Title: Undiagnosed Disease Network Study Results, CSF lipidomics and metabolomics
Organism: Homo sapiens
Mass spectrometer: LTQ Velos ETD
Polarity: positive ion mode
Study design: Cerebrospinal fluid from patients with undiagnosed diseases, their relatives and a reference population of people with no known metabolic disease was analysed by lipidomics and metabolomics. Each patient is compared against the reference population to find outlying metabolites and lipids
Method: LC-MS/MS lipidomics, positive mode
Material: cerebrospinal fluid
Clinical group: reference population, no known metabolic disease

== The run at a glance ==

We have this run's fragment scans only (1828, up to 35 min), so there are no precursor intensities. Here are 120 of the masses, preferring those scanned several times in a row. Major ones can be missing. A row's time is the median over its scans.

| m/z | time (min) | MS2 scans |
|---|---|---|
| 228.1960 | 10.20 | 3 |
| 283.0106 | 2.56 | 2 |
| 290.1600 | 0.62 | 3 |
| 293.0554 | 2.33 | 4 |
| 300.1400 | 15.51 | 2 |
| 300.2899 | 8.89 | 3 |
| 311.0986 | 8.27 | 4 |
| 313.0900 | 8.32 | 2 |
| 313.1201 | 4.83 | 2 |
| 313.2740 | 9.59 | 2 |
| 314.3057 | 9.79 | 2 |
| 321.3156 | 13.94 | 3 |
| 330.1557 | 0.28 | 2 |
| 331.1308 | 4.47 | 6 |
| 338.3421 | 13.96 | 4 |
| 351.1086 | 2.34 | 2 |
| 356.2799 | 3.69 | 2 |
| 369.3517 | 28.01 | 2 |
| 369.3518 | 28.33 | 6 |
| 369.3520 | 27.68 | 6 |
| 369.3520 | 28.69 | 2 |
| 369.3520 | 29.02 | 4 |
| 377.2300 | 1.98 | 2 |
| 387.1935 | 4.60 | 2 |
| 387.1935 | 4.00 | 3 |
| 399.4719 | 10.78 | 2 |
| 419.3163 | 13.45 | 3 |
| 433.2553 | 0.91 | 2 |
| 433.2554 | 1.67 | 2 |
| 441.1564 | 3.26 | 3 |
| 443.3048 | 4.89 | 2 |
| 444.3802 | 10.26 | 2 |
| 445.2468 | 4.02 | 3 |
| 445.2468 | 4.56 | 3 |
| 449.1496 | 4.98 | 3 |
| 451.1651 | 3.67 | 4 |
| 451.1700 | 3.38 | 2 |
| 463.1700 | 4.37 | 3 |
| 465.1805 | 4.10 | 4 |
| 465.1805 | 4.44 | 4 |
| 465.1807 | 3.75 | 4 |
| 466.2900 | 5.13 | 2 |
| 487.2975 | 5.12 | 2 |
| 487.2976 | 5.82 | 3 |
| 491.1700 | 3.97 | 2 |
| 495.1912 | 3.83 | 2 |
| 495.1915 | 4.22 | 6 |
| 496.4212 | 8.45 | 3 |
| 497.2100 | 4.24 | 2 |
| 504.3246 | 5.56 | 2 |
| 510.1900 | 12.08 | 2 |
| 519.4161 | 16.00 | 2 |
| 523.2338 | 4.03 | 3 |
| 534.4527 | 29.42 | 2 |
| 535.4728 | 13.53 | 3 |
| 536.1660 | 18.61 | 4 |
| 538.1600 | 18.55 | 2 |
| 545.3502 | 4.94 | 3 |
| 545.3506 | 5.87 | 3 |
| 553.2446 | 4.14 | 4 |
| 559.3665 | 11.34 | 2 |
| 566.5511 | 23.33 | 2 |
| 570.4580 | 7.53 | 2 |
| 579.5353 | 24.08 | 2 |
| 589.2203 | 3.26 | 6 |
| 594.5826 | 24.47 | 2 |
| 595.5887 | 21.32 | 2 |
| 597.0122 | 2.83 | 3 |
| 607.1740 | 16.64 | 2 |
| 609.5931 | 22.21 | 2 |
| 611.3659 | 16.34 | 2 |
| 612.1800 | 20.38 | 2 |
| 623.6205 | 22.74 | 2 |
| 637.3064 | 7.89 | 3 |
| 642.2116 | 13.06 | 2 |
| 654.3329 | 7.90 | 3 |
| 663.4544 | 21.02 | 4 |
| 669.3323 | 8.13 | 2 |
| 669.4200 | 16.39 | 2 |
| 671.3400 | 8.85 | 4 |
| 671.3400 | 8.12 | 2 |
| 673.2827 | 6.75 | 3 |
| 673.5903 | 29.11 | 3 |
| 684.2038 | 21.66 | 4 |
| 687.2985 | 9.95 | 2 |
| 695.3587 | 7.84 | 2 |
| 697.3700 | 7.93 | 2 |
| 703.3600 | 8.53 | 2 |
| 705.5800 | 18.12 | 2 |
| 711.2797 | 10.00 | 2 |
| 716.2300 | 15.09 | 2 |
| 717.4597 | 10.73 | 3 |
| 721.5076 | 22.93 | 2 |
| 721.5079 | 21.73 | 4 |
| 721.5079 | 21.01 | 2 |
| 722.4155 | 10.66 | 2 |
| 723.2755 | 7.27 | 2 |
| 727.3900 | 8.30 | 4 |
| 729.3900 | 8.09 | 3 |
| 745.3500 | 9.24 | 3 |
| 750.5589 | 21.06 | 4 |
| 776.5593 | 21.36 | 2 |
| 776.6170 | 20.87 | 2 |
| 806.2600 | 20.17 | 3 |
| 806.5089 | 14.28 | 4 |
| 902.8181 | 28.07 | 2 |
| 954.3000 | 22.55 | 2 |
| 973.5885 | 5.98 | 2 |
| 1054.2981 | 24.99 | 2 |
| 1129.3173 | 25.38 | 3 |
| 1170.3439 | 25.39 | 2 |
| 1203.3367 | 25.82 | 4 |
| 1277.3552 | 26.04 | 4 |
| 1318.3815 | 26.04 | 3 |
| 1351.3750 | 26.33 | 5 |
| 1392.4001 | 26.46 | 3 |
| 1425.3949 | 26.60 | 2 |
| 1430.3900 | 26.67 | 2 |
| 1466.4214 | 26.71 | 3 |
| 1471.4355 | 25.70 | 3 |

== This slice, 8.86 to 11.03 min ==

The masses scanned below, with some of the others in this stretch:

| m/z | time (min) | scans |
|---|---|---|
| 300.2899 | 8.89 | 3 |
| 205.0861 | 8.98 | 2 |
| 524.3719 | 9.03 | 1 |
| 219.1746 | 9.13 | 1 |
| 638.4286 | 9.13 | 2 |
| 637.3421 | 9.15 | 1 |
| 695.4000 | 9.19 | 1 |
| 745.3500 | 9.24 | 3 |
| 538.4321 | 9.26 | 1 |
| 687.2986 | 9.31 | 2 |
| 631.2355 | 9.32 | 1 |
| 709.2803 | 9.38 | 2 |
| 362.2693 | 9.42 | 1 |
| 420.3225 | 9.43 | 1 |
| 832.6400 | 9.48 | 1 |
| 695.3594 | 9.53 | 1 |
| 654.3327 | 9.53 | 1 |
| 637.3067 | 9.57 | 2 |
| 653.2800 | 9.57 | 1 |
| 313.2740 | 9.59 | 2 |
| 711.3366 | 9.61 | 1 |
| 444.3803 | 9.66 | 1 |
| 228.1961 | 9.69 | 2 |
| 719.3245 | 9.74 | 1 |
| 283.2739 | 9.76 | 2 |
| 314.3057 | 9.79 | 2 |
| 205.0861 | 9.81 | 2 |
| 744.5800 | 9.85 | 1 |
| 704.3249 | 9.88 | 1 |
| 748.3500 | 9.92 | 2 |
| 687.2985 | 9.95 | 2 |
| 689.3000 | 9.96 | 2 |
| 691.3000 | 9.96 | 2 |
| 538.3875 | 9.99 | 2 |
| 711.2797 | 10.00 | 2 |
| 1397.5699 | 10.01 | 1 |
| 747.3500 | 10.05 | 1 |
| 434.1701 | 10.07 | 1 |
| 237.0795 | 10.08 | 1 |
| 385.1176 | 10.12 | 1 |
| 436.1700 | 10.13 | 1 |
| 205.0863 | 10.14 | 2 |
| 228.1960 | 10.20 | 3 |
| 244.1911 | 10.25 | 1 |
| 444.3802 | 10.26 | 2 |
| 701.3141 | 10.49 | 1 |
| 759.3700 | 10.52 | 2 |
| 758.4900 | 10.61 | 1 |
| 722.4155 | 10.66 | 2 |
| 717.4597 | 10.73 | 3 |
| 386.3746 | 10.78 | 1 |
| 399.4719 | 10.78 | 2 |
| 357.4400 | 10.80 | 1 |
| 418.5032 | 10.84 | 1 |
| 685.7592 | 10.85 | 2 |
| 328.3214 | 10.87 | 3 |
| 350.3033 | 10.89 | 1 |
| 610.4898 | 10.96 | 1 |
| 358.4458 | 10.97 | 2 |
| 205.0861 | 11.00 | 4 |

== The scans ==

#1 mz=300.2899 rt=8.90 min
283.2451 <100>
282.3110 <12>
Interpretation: Ion formula C18H38NO2+; adduct and structure open. Much of the strong signal is not assigned to this ion.

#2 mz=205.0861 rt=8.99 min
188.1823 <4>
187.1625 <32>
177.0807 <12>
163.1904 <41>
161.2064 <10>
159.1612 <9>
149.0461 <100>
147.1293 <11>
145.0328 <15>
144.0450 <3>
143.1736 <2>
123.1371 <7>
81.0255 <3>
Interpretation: Best ion formula, uncertain: C12H13O3+. A better scan would help confirm this. Much of the strong signal is not assigned to this ion.

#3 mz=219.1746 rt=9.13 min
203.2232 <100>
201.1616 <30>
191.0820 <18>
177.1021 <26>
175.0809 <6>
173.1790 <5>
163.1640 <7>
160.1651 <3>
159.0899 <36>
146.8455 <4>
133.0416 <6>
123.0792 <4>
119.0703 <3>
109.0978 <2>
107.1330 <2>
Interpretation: Best ion formula, uncertain: C15H23O+. A better scan would help confirm this.

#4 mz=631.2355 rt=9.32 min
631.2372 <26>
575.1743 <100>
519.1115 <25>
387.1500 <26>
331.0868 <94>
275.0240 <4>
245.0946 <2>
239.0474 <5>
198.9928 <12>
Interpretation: Mass differences fit C4H8 to 575.1743. Tentative formulas, best first: C36H41O6P2+, score 0.16. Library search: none.

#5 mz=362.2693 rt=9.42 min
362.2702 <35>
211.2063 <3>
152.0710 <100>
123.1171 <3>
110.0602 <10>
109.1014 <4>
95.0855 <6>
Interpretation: Tentatively (4-acetamidophenyl) tetradecanoate, CCCCCCCCCCCCCC(=O)Oc1ccc(NC(C)=O)cc1 or a related isomer (C22H35NO3, [M+H]+).
Annotated peaks: m/z 95.0855 C7H11+ | m/z 109.1014 C8H13+ | m/z 110.0602 C6H8NO+ | m/z 152.0710 C8H10NO2+ | m/z 362.2702 precursor

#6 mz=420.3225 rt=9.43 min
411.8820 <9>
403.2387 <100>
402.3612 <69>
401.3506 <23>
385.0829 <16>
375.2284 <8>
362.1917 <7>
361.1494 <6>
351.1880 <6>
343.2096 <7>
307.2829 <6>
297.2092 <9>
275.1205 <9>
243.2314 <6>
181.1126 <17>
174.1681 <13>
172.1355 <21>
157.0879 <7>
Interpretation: Best ion formula, uncertain: C24H42N3O3+. This ion alone may not settle the call.

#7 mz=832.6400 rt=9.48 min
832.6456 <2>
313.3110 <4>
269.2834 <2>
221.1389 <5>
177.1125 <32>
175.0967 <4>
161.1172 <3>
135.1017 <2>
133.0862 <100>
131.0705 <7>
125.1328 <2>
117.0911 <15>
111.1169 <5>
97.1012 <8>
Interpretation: Tentatively CCCCCCCCCCCCCCCCOCCOCCOCCOCCOCCOCCOCCOCCOCCOCCOCCOCCOCCO or a related isomer (C42H86O14, [M+NH4]+). Likely class: Organooxygen compounds.
Annotated peaks: m/z 97.1012 C7H13+ | m/z 111.1169 C8H15+ | m/z 117.0911 C6H13O2+ | m/z 131.0705 C6H11O3+ | m/z 133.0862 C6H13O3+ | m/z 177.1125 C8H17O4+ | m/z 221.1389 C10H21O5+ | m/z 313.3110 C20H41O2+ | m/z 832.6456 precursor

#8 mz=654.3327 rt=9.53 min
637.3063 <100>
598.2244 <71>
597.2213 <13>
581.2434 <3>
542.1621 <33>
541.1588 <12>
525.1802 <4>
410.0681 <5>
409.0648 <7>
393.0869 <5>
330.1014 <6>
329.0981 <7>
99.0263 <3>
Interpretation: Best ion formula, uncertain: C33H54NO8P2+. This spectrum alone may not be enough to confirm it.

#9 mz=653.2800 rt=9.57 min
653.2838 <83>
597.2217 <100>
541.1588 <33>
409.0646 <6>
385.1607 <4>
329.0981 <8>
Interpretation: Mass differences fit C4H8 to 597.2217. Tentative formulas, best first: C36H40F3N2O6+, score 0.29. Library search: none.

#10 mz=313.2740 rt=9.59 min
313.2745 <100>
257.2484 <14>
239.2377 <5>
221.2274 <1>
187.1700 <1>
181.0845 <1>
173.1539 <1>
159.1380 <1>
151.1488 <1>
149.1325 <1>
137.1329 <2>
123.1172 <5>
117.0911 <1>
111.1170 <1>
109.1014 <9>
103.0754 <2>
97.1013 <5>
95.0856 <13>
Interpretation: Likely the lipid MG 16:0 (C19H38O4, [M+H-H2O]+).
Annotated peaks: m/z 95.0856 C7H11+ | m/z 97.1013 C7H13+ | m/z 103.0754 C5H11O2+ | m/z 109.1014 C8H13+ | m/z 111.1170 C8H15+ | m/z 117.0911 C6H13O2+ | m/z 123.1172 C9H15+ | m/z 137.1329 C10H17+ | m/z 149.1325 C11H17+ | m/z 151.1488 C11H19+ | m/z 159.1380 C9H19O2+ | m/z 173.1539 C10H21O2+ | m/z 187.1700 C11H23O2+ | m/z 221.2274 C16H29+ | m/z 239.2377 C16H31O+ | m/z 257.2484 C16H33O2+ | m/z 313.2745 precursor

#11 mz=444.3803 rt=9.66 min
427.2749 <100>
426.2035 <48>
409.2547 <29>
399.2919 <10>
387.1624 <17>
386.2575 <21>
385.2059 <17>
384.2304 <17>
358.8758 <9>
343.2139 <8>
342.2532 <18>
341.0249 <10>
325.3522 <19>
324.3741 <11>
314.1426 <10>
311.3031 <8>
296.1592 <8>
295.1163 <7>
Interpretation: Best ion formula, uncertain: C24H50N3O4+. A better scan would help confirm this. Much of the strong signal is not assigned to this ion.

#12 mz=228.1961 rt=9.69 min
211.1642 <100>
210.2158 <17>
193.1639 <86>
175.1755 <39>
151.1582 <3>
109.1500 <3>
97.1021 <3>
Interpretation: Best ion formula, uncertain: C13H26NO2+. Much of the strong signal is not assigned to this ion.

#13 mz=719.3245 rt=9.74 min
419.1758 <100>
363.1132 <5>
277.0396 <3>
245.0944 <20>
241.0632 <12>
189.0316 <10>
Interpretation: Tentative formulas, best first: C30H56O17P+, score 0.30; C35H52NaO14+, score 0.13. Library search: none.

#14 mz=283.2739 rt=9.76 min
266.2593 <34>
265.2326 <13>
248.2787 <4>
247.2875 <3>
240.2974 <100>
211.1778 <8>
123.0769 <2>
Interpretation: Best ion formula, uncertain: C17H35N2O+. A better scan would help confirm this. Much of the strong signal is not assigned to this ion.

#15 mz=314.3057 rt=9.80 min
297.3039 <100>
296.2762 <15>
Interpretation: Best ion formula, uncertain: C19H40NO2+.

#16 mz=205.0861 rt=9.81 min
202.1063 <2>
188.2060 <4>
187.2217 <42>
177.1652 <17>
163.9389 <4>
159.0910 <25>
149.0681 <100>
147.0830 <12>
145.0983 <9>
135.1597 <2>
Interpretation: Best ion formula, uncertain: C12H13O3+. A better scan would help confirm this. Much of the strong signal is not assigned to this ion.

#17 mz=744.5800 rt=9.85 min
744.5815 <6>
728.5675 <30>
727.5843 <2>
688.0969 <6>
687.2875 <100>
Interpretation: Best ion formula, uncertain: C38H82NO12+. A better scan would help confirm this. Much of the strong signal is not assigned to this ion.

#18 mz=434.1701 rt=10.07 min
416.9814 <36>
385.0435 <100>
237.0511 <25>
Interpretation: Best ion formula, uncertain: C22H26F2N3O2S+. A better scan would help confirm this. Much of the strong signal is not assigned to this ion.

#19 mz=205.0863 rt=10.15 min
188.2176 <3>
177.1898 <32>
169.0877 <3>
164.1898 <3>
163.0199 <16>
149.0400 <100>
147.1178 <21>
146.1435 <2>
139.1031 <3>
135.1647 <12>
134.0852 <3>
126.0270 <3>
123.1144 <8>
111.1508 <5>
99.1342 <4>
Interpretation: Ion formula C12H13O3+; adduct and structure open. A better scan would help confirm this.

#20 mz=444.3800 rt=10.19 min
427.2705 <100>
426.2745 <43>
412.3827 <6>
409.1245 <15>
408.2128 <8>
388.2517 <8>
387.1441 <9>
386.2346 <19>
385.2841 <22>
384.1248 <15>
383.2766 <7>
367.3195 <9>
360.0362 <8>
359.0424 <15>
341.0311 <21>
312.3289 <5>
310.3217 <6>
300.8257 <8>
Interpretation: Likely siloxane background ion. A better scan would help confirm this.

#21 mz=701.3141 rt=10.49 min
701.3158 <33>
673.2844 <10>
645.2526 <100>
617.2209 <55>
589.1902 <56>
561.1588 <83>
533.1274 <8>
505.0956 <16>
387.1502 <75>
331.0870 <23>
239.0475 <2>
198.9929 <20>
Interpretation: Mass differences fit C4H8 to 645.2526. Tentative formulas, best first: C42H42FN4O5+, score 0.46. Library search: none.

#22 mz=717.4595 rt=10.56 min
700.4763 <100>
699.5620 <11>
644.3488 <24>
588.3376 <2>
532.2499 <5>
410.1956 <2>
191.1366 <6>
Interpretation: Best ion formula, uncertain: C42H61N4O6+. A better scan would help confirm this. Much of the strong signal is not assigned to this ion.

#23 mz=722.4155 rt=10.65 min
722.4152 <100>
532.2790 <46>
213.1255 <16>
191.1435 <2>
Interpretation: [M+Na]+ of C42H57N3O6; best candidate, uncertain: Antioxidant TH-1790, Cc1cc(C(C)(C)C)c(O)c(C)c1Cn1c(=O)n(Cc2c(C)cc(C(C)(C)C)c(O)c2C)c(=O)n(Cc2c(C)cc(C(C)(C)C)c(O)c2C)c1=O.
Annotated peaks: m/z 191.1435 C13H19O+ | m/z 213.1255 C13H18NaO+ | m/z 722.4152 precursor
Possible structures for C42H57N3O6 [M+Na]+ (probability): Antioxidant TH-1790, Cc1cc(C(C)(C)C)c(O)c(C)c1Cn1c(=O)n(Cc2c(C)cc(C(C)(C)C)c(O)c2C)c(=O)n(Cc2c(C)cc(C(C)(C)C)c(O)c2C)c1=O (57%) | CCc1cc(Cn2c(=O)n(Cc3cc(CC)c(O)c(C(C)(C)C)c3)c(=O)n(Cc3cc(CC)c(O)c(C(C)(C)C)c3)c2=O)cc(C(C)(C)C)c1O (4%) | CC(C)c1cc(Cn2c(=O)n(Cc3cc(C(C)C)c(O)c(C(C)C)c3)c(=O)n(Cc3cc(C(C)C)c(O)c(C(C)C)c3)c2=O)cc(C(C)C)c1O (4%) | other (35%)

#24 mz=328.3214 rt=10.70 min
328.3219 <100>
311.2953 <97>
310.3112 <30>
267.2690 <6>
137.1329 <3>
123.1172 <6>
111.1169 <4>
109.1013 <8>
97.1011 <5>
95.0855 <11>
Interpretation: [M+H]+ of C20H41NO2; probably NAE 18:0, CCCCCCCCCCCCCCCCCC(=O)NCCO or a near isomer.
Annotated peaks: m/z 95.0855 C7H11+ | m/z 97.1011 C7H13+ | m/z 109.1013 C8H13+ | m/z 111.1169 C8H15+ | m/z 123.1172 C9H15+ | m/z 267.2690 C18H35O+ | m/z 310.3112 C20H40NO+ | m/z 311.2953 C20H39O2+ | m/z 328.3219 precursor

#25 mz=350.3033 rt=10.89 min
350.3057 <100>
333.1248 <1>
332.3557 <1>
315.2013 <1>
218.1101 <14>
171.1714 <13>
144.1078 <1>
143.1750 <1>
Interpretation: Elutes with scan 24, and the two masses fit one molecule, C20H41NO2, as [M+H]+ there and [M+Na]+ here. The ion is then C20H41NNaO2+.

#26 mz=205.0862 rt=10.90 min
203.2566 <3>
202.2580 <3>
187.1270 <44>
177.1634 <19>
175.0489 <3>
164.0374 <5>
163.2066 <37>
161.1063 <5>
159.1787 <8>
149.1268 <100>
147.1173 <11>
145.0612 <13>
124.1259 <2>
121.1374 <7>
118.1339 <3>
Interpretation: Best ion formula, uncertain: C12H13O3+. A better scan would help confirm this. Much of the strong signal is not assigned to this ion.

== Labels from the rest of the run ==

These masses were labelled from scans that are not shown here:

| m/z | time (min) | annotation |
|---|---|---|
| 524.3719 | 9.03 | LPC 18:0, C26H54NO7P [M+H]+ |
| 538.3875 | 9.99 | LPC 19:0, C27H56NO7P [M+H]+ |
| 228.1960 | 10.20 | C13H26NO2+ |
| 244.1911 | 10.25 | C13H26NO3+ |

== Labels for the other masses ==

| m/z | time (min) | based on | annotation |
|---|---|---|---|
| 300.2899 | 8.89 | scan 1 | probably C18H38NO2+ (the spectrum may be mixed) |
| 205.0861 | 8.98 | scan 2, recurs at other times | tentatively C12H13O3+ (the spectrum may be mixed) (perhaps background, or a peak's tail) |
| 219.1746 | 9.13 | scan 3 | tentatively C15H23O+ |
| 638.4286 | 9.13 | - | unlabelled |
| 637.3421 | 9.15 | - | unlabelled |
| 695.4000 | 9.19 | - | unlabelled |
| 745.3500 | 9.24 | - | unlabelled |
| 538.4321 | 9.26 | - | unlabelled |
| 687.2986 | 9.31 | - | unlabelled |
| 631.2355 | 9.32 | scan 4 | unlabelled |
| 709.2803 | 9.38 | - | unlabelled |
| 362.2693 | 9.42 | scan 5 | tentatively (4-acetamidophenyl) tetradecanoate or an isomer, C22H35NO3 [M+H]+ |
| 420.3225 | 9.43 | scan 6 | tentatively C24H42N3O3+ |
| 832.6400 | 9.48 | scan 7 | tentatively CCCCCCCCCCCCCCCCOCCOCCOCCOCCOCCOCCOCCOCCOCCOCCOCCOCCOCCO or an isomer, C42H86O14 [M+NH4]+, usually a lab contaminant |
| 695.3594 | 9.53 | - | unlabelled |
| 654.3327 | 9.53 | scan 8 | tentatively C33H54NO8P2+ |
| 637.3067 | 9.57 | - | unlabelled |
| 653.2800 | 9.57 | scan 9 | unlabelled |
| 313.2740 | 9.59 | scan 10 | likely MG 16:0, C19H38O4 [M+H-H2O]+ |
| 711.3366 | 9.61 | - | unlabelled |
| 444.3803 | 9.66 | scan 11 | tentatively C24H50N3O4+ (the spectrum may be mixed) |
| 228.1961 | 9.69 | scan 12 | tentatively C13H26NO2+ (the spectrum may be mixed) |
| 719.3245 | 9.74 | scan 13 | unlabelled |
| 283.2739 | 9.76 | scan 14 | tentatively C17H35N2O+ (the spectrum may be mixed) |
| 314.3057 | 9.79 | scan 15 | tentatively C19H40NO2+ |
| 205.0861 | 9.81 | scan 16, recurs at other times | tentatively C12H13O3+ (the spectrum may be mixed) (perhaps background, or a peak's tail) |
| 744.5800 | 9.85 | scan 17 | tentatively C38H82NO12+ (the spectrum may be mixed) |
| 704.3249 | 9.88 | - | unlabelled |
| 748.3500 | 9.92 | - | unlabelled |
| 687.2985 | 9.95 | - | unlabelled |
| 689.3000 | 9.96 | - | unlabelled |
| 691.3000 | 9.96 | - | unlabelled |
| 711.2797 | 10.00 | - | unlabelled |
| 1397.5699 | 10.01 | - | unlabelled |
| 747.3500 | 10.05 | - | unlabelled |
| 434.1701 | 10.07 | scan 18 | tentatively C22H26F2N3O2S+ (the spectrum may be mixed) |
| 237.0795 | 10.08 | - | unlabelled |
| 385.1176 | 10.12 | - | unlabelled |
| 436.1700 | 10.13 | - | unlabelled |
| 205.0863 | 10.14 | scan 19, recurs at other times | probably C12H13O3+ (perhaps background, or a peak's tail) |
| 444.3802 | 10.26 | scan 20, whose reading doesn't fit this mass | unlabelled |
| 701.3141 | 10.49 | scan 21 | unlabelled |
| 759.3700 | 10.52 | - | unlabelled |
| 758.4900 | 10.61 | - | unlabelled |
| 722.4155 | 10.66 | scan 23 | tentatively Antioxidant TH-1790, C42H57N3O6 [M+Na]+, usually a lab contaminant |
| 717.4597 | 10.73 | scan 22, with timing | probably [M+NH4]+ of the molecule that gives 722.4155 (tentatively Antioxidant TH-1790), usually a lab contaminant |
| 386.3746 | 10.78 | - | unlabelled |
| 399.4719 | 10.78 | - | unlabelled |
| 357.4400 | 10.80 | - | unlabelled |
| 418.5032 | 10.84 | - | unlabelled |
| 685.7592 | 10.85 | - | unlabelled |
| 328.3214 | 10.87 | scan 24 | likely NAE 18:0 or an isomer, C20H41NO2 [M+H]+ |
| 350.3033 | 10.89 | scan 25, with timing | probably [M+Na]+ of the molecule that gives 328.3214 (likely NAE 18:0 or an isomer) |
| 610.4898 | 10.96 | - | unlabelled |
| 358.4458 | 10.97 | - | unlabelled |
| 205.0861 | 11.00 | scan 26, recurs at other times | tentatively C12H13O3+ (the spectrum may be mixed) (perhaps background, or a peak's tail) |

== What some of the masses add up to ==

- At 10.66 min, 2 masses probably come from one molecule, tentatively Antioxidant TH-1790 (C42H57N3O6), usually a lab contaminant: 722.4155 [M+Na]+ and 717.4597 [M+NH4]+.
- At 10.87 min, 2 masses probably come from one molecule, likely NAE 18:0 or an isomer (C20H41NO2): 328.3214 [M+H]+ and 350.3033 [M+Na]+.